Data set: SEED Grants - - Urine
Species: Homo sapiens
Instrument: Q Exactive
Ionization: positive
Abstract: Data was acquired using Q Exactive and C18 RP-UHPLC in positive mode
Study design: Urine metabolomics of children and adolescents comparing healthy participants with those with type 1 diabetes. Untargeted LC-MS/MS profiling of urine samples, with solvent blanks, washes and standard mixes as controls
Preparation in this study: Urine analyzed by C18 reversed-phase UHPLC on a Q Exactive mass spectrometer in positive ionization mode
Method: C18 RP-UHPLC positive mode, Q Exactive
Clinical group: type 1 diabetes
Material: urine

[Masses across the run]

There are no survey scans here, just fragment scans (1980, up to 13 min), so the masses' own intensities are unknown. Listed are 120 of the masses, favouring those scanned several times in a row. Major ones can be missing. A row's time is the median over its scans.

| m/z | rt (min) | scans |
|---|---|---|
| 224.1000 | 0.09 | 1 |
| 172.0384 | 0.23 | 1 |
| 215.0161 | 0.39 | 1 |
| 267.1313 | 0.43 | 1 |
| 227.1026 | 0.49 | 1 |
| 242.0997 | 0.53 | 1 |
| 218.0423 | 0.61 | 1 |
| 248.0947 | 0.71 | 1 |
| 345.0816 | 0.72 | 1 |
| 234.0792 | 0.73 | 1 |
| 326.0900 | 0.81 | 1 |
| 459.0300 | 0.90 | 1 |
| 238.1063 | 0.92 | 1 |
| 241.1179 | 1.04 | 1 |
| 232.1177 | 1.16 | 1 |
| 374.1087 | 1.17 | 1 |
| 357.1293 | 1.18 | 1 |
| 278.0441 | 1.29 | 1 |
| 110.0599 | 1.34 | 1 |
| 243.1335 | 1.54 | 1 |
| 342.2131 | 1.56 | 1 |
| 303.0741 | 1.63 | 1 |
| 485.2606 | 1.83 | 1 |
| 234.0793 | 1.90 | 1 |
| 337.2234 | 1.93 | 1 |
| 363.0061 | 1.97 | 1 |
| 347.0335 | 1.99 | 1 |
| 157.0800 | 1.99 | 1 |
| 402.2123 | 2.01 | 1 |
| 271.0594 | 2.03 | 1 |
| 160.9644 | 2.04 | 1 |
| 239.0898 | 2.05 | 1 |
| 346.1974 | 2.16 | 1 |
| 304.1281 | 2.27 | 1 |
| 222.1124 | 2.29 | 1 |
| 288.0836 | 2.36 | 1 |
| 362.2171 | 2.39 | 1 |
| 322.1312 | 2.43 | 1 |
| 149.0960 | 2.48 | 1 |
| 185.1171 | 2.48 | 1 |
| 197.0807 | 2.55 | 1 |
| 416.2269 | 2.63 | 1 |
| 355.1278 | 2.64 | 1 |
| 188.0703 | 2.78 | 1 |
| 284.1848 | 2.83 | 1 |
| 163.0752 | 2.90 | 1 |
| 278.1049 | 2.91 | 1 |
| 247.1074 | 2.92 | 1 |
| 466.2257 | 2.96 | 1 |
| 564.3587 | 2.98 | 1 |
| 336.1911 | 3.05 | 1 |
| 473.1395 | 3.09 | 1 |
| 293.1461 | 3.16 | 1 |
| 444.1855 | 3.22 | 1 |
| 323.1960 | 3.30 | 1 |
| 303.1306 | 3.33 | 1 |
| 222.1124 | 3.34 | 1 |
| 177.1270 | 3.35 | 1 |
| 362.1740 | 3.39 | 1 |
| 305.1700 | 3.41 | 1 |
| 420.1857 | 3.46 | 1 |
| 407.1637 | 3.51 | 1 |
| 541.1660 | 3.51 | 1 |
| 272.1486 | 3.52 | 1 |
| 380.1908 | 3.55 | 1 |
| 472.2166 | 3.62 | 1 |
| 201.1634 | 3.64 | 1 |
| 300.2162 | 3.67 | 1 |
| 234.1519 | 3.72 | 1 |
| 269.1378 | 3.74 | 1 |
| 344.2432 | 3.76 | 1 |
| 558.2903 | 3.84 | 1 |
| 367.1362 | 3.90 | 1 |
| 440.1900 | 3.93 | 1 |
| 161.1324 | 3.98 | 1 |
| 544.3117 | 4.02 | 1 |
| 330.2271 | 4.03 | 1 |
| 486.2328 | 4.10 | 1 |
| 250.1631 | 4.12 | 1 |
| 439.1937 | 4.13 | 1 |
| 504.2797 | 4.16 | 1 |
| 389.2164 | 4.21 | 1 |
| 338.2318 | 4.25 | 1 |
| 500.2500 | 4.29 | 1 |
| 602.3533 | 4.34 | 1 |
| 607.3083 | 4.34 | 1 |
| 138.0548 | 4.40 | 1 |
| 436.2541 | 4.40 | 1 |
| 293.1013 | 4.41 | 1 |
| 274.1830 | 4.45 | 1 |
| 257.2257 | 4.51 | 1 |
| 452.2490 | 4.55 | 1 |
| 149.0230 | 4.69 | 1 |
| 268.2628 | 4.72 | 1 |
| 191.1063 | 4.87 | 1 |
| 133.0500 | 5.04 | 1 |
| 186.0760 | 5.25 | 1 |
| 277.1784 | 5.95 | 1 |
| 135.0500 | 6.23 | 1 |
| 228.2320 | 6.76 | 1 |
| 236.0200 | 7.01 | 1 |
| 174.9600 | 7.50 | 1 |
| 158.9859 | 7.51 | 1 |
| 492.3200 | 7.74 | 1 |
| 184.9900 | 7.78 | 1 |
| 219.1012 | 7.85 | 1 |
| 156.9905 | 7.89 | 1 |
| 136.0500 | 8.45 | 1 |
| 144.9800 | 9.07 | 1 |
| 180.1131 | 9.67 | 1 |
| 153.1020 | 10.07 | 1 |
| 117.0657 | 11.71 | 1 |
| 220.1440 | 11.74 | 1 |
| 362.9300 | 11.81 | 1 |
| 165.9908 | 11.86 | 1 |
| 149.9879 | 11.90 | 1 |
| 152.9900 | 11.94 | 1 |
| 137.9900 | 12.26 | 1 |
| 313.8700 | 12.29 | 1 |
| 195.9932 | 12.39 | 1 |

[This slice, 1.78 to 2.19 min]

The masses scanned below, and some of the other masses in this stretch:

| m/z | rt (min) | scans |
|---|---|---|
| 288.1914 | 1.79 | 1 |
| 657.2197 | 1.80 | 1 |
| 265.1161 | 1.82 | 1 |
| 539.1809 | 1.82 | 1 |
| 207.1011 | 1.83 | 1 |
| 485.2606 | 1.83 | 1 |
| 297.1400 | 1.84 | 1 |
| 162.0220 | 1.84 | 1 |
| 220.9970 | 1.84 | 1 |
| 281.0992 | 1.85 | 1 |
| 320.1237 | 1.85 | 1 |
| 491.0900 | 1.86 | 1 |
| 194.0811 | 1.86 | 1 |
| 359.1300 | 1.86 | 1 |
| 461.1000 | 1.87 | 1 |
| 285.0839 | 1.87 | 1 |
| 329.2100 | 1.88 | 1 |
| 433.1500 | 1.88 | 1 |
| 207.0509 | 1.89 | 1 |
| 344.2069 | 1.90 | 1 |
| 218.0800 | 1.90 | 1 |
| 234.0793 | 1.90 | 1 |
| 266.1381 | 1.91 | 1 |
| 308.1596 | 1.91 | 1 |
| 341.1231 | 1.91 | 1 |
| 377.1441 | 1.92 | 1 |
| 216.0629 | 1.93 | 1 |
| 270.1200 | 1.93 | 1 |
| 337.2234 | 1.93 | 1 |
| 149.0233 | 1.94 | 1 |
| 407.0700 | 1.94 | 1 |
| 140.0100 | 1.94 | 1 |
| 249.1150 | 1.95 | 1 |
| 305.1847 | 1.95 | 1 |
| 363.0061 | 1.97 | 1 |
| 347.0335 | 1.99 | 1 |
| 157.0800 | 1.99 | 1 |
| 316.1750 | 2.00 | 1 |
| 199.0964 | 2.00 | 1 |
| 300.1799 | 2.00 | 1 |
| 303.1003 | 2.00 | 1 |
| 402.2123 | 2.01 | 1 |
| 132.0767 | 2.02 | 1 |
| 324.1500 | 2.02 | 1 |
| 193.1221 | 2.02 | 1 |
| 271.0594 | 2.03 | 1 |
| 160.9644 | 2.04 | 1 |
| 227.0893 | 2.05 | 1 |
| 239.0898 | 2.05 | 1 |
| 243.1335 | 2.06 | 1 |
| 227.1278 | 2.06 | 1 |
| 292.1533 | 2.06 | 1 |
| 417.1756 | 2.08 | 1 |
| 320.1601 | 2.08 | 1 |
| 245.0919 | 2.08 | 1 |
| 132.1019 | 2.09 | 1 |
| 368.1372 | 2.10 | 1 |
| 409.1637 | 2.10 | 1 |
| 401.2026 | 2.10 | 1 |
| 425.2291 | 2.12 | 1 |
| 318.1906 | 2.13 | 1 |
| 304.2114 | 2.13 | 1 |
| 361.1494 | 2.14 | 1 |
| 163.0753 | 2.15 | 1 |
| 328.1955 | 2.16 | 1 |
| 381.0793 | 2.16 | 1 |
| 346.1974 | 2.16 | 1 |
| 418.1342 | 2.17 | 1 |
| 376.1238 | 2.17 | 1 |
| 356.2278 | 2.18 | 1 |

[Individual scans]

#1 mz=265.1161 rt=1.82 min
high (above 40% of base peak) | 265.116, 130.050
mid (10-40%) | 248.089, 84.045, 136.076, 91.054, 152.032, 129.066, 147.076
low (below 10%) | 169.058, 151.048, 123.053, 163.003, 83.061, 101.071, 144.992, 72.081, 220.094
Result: Ion C11H18N2NaO4+, likely [M+Na]+ of C11H18N2O4; structure open. A better scan would help confirm this.
Assigned peaks:
  265.116 precursor
  248.089 C11H15NNaO4+
  169.058 C5H10N2NaO3+
  152.032 C5H7NNaO3+
  151.048 C5H8N2NaO2+
  147.076 C5H11N2O3+
  136.076 C8H10NO+
  130.050 C5H8NO3+
  129.066 C5H9N2O2+
  123.053 C4H8N2NaO+
  91.054 C7H7+
  84.045 C4H6NO+
  83.061 C4H7N2+

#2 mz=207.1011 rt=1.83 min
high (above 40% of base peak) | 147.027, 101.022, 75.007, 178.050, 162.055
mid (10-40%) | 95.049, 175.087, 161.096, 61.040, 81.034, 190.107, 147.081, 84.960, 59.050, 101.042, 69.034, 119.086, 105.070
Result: Ion formula probably C12H15O3+.

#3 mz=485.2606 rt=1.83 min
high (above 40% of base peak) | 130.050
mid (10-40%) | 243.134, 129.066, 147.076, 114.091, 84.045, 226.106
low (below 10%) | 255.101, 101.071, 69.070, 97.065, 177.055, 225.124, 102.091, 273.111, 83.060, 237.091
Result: Appears at about the same time as scan 1, and together they fit one molecule, C11H18N2O4, as [M+Na]+ there and [2M+H]+ here. The ion is then C22H37N4O8+.
Assigned peaks:
  255.101 C16H15O3+
  243.134 C11H19N2O4+
  226.106 C11H16NO4+
  147.076 C5H11N2O3+
  130.050 C5H8NO3+
  129.066 C5H9N2O2+
  114.091 C6H12NO+
  101.071 C4H9N2O+
  84.045 C4H6NO+
  69.070 C5H9+

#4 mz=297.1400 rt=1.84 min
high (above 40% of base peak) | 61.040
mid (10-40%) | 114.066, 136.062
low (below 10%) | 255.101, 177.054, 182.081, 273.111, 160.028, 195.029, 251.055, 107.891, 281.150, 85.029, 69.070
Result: Low-mass fragments fit 136.062 C5H6N5+, 114.066 C4H8N3O+.

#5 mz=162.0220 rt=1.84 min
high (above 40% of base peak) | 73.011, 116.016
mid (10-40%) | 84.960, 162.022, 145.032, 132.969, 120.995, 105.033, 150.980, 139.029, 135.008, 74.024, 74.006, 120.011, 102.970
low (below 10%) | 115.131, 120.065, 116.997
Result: Ion formula probably C5H8NO3S+. May be an in-source fragment.
Assigned peaks:
  162.022 precursor
  120.995 C3H5O3S+
  120.011 C3H6NO2S+
  116.016 C4H6NOS+
  74.024 C2H4NO2+
  74.006 C2H4NS+
  73.011 C3H5S+

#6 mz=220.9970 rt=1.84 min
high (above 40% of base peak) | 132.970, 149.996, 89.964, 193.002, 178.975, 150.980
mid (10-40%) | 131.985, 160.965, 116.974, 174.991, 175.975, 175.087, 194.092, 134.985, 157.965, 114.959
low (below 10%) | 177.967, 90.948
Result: Likely inorganic or metal-containing ion.

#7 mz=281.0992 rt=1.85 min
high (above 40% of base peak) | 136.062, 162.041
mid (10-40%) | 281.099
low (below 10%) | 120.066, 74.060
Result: Tentatively 3-hydroxy-2-(7H-purin-6-ylcarbamoylamino)butanoic acid, CC(O)C(NC(=O)Nc1ncnc2nc[nH]c12)C(=O)O (C10H12N6O4, [M+H]+).
Chance of each structure for C10H12N6O4 [M+H]+:
  3-hydroxy-2-(7H-purin-6-ylcarbamoylamino)butanoic acid, CC(O)C(NC(=O)Nc1ncnc2nc[nH]c12)C(=O)O 66%
  other 34%
Assigned peaks:
  281.099 precursor
  162.041 C6H4N5O+
  136.062 C5H6N5+
  120.066 C4H10NO3+

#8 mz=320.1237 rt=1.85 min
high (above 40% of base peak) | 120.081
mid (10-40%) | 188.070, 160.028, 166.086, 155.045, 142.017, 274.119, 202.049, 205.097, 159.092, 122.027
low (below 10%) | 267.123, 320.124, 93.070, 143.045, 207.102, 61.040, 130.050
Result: Ion C15H18N3O5+, likely [M+H]+ of C15H17N3O5; structure open.
Chance of each structure for C15H17N3O5 [M+H]+:
  aspartyltryptophan, NC(CC(=O)O)C(=O)NC(Cc1c[nH]c2ccccc12)C(=O)O 12%
  other 88%
Assigned peaks:
  320.124 precursor
  274.119 C14H16N3O3+
  207.102 C12H15O3+
  205.097 C11H13N2O2+
  202.049 C11H8NO3+
  188.070 C11H10NO2+
  166.086 C9H12NO2+
  159.092 C10H11N2+
  155.045 C6H7N2O3+
  143.045 C5H7N2O3+
  130.050 C5H8NO3+
  120.081 C8H10N+
  93.070 C7H9+

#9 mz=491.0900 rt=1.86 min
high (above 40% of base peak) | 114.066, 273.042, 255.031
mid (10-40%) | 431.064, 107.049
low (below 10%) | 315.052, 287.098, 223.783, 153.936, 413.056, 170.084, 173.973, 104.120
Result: Low-mass fragments fit 114.066 C4H8N3O+, 107.049 C7H7O+.

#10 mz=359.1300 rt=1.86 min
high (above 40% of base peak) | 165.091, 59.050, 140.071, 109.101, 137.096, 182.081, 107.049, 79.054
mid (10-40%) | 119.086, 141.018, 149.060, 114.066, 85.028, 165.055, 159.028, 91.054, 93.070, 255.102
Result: Low-mass fragments fit 165.091 C10H13O2+, 141.018 C6H5O4+, 140.071 C7H10NO2+, 137.096 C9H13O+, 119.086 C9H11+, 114.066 C4H8N3O+, 109.101 C8H13+, 107.049 C7H7O+, 93.070 C7H9+, 91.054 C7H7+, 85.028 C4H5O2+, 79.054 C6H7+, 59.050 C3H7O+. Possible markers: 91.054 (benzyl or tropylium). Formula candidates: C11H23N2O11+ 0.12.

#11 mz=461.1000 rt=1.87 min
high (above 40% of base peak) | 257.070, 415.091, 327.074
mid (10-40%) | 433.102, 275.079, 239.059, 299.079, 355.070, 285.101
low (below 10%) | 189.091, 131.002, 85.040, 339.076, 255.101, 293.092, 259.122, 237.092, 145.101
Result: Low-mass fragments fit 145.101 C11H13+, 85.040 C3H5N2O+.

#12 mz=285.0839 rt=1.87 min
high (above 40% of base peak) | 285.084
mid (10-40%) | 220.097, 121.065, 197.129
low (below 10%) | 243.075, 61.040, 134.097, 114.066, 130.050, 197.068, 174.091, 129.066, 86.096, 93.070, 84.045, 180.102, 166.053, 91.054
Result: Ion C13H14N2NaO4+, likely [M+Na]+ of C13H14N2O4; structure open. Another ion of the same compound would help confirm this.
Assigned peaks:
  285.084 precursor
  243.075 C11H12N2NaO3+
  220.097 C12H14NO3+
  197.068 C10H10N2NaO+
  180.102 C10H14NO2+
  174.091 C11H12NO+
  166.053 C11H6N2+•
  134.097 C9H12N+
  130.050 C5H8NO3+
  129.066 C5H9N2O2+
  121.065 C8H9O+
  93.070 C7H9+
  91.054 C7H7+
  84.045 C4H6NO+

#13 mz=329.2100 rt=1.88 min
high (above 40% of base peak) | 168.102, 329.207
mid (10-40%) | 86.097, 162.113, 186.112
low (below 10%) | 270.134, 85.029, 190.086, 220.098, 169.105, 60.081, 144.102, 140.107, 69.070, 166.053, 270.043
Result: Low-mass fragments fit 86.097 C5H12N+, 85.029 C4H5O2+. Possible markers: 86.097 (leucine or isoleucine immonium).

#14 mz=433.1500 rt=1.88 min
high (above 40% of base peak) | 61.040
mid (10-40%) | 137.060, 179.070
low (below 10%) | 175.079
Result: No confident match or formula.

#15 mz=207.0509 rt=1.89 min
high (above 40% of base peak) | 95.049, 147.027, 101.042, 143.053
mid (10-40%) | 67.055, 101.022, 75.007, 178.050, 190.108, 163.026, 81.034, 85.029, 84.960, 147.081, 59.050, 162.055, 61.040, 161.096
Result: Ion formula probably C8H15O2S2+.

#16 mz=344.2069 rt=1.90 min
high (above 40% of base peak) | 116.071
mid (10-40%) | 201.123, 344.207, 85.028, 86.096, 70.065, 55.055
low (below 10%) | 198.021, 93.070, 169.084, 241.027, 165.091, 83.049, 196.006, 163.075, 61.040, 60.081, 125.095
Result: Ion C17H30NO6+, likely [M+H]+ of C17H29NO6; structure open.
Assigned peaks:
  344.207 precursor
  165.091 C10H13O2+
  116.071 C5H10NO2+
  93.070 C7H9+
  86.096 C5H12N+
  85.028 C4H5O2+
  70.065 C4H8N+
  55.055 C4H7+

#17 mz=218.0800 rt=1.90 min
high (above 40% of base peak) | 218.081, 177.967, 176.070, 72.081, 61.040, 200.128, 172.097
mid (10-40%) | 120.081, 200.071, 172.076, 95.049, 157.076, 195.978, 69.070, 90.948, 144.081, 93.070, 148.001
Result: Composition C12H12NO3+; not identified further. A better scan would help confirm this.

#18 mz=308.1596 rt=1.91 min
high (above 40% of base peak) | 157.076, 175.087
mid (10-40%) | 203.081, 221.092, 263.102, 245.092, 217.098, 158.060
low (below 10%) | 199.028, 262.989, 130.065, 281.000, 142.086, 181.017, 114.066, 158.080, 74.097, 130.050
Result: Precursor loses C2H7N to 263.102, C3H9NO2 to 217.098. Low-mass fragments fit 157.076 C10H9N2+, 130.065 C9H8N+. Formula candidates: C15H22N3O4+ 0.32.

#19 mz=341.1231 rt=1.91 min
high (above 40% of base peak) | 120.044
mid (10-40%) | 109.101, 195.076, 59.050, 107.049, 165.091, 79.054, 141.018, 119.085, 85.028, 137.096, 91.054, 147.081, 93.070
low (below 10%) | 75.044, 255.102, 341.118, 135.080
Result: Ion formula probably C16H21O8+. Another ion of the same compound would help confirm this.
Assigned peaks:
  165.091 C10H13O2+
  147.081 C10H11O+
  141.018 C6H5O4+
  137.096 C9H13O+
  135.080 C9H11O+
  119.085 C9H11+
  109.101 C8H13+
  107.049 C7H7O+
  93.070 C7H9+
  91.054 C7H7+
  85.028 C4H5O2+
  79.054 C6H7+
  75.044 C3H7O2+
  59.050 C3H7O+

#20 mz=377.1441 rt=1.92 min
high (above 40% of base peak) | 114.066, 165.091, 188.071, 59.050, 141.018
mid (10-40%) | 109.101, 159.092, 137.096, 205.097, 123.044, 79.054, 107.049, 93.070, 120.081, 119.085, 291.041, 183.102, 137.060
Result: Low-mass fragments fit 159.092 C10H11N2+, 141.018 C6H5O4+, 137.096 C9H13O+, 123.044 C7H7O2+, 120.081 C8H10N+, 119.085 C9H11+, 114.066 C4H8N3O+, 109.101 C8H13+, 107.049 C7H7O+, 93.070 C7H9+, 79.054 C6H7+, 59.050 C3H7O+. Possible markers: 159.092 (tryptophan immonium), 120.081 (phenylalanine immonium).

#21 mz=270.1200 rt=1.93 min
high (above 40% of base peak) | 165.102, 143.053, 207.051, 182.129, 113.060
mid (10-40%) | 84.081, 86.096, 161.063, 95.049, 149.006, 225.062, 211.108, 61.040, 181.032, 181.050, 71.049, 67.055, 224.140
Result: Precursor loses C2H7N to 225.062. Low-mass fragments fit 165.102 C9H13N2O+, 113.060 C6H9O2+, 95.049 C6H7O+, 86.096 C5H12N+, 84.081 C5H10N+, 71.049 C4H7O+, 67.055 C5H7+. Possible markers: 86.096 (leucine or isoleucine immonium), 84.081 (lysine or pipecolate immonium).

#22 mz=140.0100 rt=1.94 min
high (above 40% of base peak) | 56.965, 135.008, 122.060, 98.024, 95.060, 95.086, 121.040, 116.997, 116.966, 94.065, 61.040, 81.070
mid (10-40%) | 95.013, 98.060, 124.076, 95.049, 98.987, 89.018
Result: Ion formula probably C2H7NO4P+. This spectrum alone may not be enough to confirm it. Some main peaks are unassigned, so the spectrum may be mixed.

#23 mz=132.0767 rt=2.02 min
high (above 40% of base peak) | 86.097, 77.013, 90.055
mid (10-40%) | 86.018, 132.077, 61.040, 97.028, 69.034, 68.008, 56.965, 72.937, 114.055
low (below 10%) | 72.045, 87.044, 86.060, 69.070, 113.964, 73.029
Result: Ion formula probably C4H10N3O2+. A better scan would help confirm this. Some main peaks are unassigned, so the spectrum may be mixed.

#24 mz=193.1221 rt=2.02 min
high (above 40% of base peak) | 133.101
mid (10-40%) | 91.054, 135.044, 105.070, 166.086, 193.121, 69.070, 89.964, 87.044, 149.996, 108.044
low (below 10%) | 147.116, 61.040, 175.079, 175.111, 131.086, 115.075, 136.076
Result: [M+H-H2O]+ of C12H18O3; probably Jasmonic acid, CCC=CCC1C(=O)CCC1CC(=O)O or a near isomer.
Chance of each structure for C12H18O3 [M+H-H2O]+:
  Jasmonic acid, CCC=CCC1C(=O)CCC1CC(=O)O 23%
  other 77%
Assigned peaks:
  193.121 precursor
  175.111 C12H15O+
  147.116 C11H15+
  135.044 C8H7O2+
  133.101 C10H13+
  131.086 C10H11+
  115.075 C6H11O2+
  105.070 C8H9+
  91.054 C7H7+
  87.044 C4H7O2+
  69.070 C5H9+

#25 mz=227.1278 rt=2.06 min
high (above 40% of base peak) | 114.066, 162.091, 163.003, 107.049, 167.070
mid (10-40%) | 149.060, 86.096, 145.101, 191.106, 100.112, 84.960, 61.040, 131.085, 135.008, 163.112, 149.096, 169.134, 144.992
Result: Possibly a dimer of the ion at 114.066. Precursor loses 2 H2O to 191.106, CH2O2 + H2O to 163.112. Low-mass fragments fit 169.134 C9H17N2O+, 163.112 C11H15O+, 149.096 C10H13O+, 107.049 C7H7O+, 86.096 C5H12N+. Possible markers: 86.096 (leucine or isoleucine immonium).

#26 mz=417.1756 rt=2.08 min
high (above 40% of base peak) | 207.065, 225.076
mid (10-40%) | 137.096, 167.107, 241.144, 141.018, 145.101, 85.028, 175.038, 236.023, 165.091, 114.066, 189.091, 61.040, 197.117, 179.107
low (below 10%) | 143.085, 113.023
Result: Ion formula probably C19H29O10+.
Assigned peaks:
  241.144 C13H21O4+
  225.076 C11H13O5+
  207.065 C11H11O4+
  197.117 C11H17O3+
  189.091 C12H13O2+
  179.107 C11H15O2+
  175.038 C10H7O3+
  167.107 C10H15O2+
  165.091 C10H13O2+
  145.101 C11H13+
  143.085 C11H11+
  141.018 C6H5O4+
  137.096 C9H13O+
  113.023 C5H5O3+
  85.028 C4H5O2+

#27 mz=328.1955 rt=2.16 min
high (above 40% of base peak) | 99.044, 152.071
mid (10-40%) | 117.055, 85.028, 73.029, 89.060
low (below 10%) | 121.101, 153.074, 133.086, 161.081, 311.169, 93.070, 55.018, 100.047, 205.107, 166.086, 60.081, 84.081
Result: Ion formula probably C13H30NO8+.
Assigned peaks:
  152.071 C8H10NO2+
  133.086 C6H13O3+
  121.101 C9H13+
  117.055 C5H9O3+
  99.044 C5H7O2+
  89.060 C4H9O2+
  85.028 C4H5O2+
  73.029 C3H5O2+

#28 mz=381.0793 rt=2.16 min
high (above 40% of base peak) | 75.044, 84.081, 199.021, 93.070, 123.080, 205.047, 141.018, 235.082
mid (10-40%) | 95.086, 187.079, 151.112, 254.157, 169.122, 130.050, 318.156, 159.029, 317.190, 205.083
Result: Precursor loses C6H8O6 to 205.047. Low-mass fragments fit 169.122 C10H17O2+, 151.112 C10H15O+, 141.018 C6H5O4+, 130.050 C5H8NO3+, 123.080 C8H11O+, 95.086 C7H11+, 93.070 C7H9+, 84.081 C5H10N+, 75.044 C3H7O2+. Possible markers: 84.081 (lysine or pipecolate immonium).

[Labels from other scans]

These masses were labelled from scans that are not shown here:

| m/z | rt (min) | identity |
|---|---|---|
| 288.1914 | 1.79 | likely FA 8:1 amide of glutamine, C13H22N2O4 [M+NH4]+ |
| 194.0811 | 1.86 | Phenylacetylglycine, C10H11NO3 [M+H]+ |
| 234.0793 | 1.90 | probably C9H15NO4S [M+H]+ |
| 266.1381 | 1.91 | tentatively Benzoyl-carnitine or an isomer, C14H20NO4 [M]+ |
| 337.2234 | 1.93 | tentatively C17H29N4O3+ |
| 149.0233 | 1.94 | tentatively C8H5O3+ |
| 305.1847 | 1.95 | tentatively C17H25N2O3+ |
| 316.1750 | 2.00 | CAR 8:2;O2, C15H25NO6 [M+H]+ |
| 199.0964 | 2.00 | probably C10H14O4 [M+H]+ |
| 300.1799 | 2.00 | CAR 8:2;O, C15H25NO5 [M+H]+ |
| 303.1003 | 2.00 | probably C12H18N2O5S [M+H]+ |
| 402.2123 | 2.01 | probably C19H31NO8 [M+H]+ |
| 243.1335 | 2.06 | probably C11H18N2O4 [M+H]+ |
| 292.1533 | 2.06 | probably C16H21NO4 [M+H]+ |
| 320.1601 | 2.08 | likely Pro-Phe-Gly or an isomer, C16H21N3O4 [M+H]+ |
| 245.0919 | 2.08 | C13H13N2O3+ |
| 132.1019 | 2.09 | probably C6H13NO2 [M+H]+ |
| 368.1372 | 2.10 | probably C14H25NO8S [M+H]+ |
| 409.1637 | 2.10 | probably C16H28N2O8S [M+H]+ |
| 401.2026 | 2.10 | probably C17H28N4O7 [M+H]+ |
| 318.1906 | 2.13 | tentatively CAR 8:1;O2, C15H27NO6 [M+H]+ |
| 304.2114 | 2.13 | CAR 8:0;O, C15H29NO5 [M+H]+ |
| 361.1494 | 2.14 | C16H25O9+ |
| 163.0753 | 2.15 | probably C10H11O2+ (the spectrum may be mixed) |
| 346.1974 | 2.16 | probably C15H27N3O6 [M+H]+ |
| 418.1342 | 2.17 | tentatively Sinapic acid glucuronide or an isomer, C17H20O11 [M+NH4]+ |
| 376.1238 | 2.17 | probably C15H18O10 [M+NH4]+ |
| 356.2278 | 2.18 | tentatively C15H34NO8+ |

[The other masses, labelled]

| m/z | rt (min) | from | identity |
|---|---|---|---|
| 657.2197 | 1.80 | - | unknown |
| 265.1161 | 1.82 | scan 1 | probably C11H18N2O4 [M+Na]+ |
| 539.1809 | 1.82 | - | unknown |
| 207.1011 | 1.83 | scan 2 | tentatively C12H15O3+ |
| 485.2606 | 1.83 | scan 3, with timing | probably [2M+H]+ of the molecule that gives 265.1161 (C11H18N2O4) |
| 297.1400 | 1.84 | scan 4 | unknown |
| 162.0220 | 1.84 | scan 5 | tentatively C5H8NO3S+ |
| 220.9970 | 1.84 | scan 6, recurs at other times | probably an inorganic or metal-containing ion (perhaps background, or a peak's tail) |
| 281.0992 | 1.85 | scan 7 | tentatively 3-hydroxy-2-(7H-purin-6-ylcarbamoylamino)butanoic acid, C10H12N6O4 [M+H]+ |
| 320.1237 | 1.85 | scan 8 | probably C15H17N3O5 [M+H]+ |
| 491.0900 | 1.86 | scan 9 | unknown |
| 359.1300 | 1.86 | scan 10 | unknown |
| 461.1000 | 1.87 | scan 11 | unknown |
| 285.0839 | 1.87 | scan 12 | probably C13H14N2O4 [M+Na]+ |
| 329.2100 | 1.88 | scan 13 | unknown |
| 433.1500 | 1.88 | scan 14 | unknown |
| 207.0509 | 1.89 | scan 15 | tentatively C8H15O2S2+ |
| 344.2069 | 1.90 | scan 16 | probably C17H29NO6 [M+H]+ |
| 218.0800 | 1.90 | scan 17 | probably C12H12NO3+ |
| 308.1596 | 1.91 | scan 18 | unknown |
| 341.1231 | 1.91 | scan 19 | tentatively C16H21O8+ |
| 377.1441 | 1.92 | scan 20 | unknown |
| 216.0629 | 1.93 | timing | probably [M+Na]+ of the molecule that gives 194.0811 (Phenylacetylglycine) |
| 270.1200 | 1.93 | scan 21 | unknown |
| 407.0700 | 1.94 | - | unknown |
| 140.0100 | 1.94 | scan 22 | tentatively C2H7NO4P+ (the spectrum may be mixed) |
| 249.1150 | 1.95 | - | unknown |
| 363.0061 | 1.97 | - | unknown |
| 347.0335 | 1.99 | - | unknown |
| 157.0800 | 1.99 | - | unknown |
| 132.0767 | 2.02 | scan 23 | tentatively C4H10N3O2+ (the spectrum may be mixed) |
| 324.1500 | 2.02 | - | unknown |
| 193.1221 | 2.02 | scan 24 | likely Jasmonic acid or an isomer, C12H18O3 [M+H-H2O]+ |
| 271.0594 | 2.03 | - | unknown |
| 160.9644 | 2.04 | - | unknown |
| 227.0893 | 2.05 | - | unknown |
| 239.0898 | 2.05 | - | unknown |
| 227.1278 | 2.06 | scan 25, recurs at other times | unknown (perhaps background, or a peak's tail) |
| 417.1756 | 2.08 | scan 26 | tentatively C19H29O10+ |
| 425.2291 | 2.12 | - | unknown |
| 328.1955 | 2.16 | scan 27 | tentatively C13H30NO8+ |
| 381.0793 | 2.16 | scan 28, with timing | probably [M+Na]+ of the molecule that gives 376.1238 (C15H18O10) |

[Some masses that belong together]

- At 1.82 min, 2 masses probably come from one molecule, C11H18N2O4: 265.1161 [M+Na]+ and 485.2606 [2M+H]+.
- At 1.86 min, 2 masses probably come from one molecule, Phenylacetylglycine (C10H11NO3): 194.0811 [M+H]+ and 216.0629 [M+Na]+.
- At 2.17 min, 2 masses probably come from one molecule, C15H18O10: 376.1238 [M+NH4]+ and 381.0793 [M+Na]+.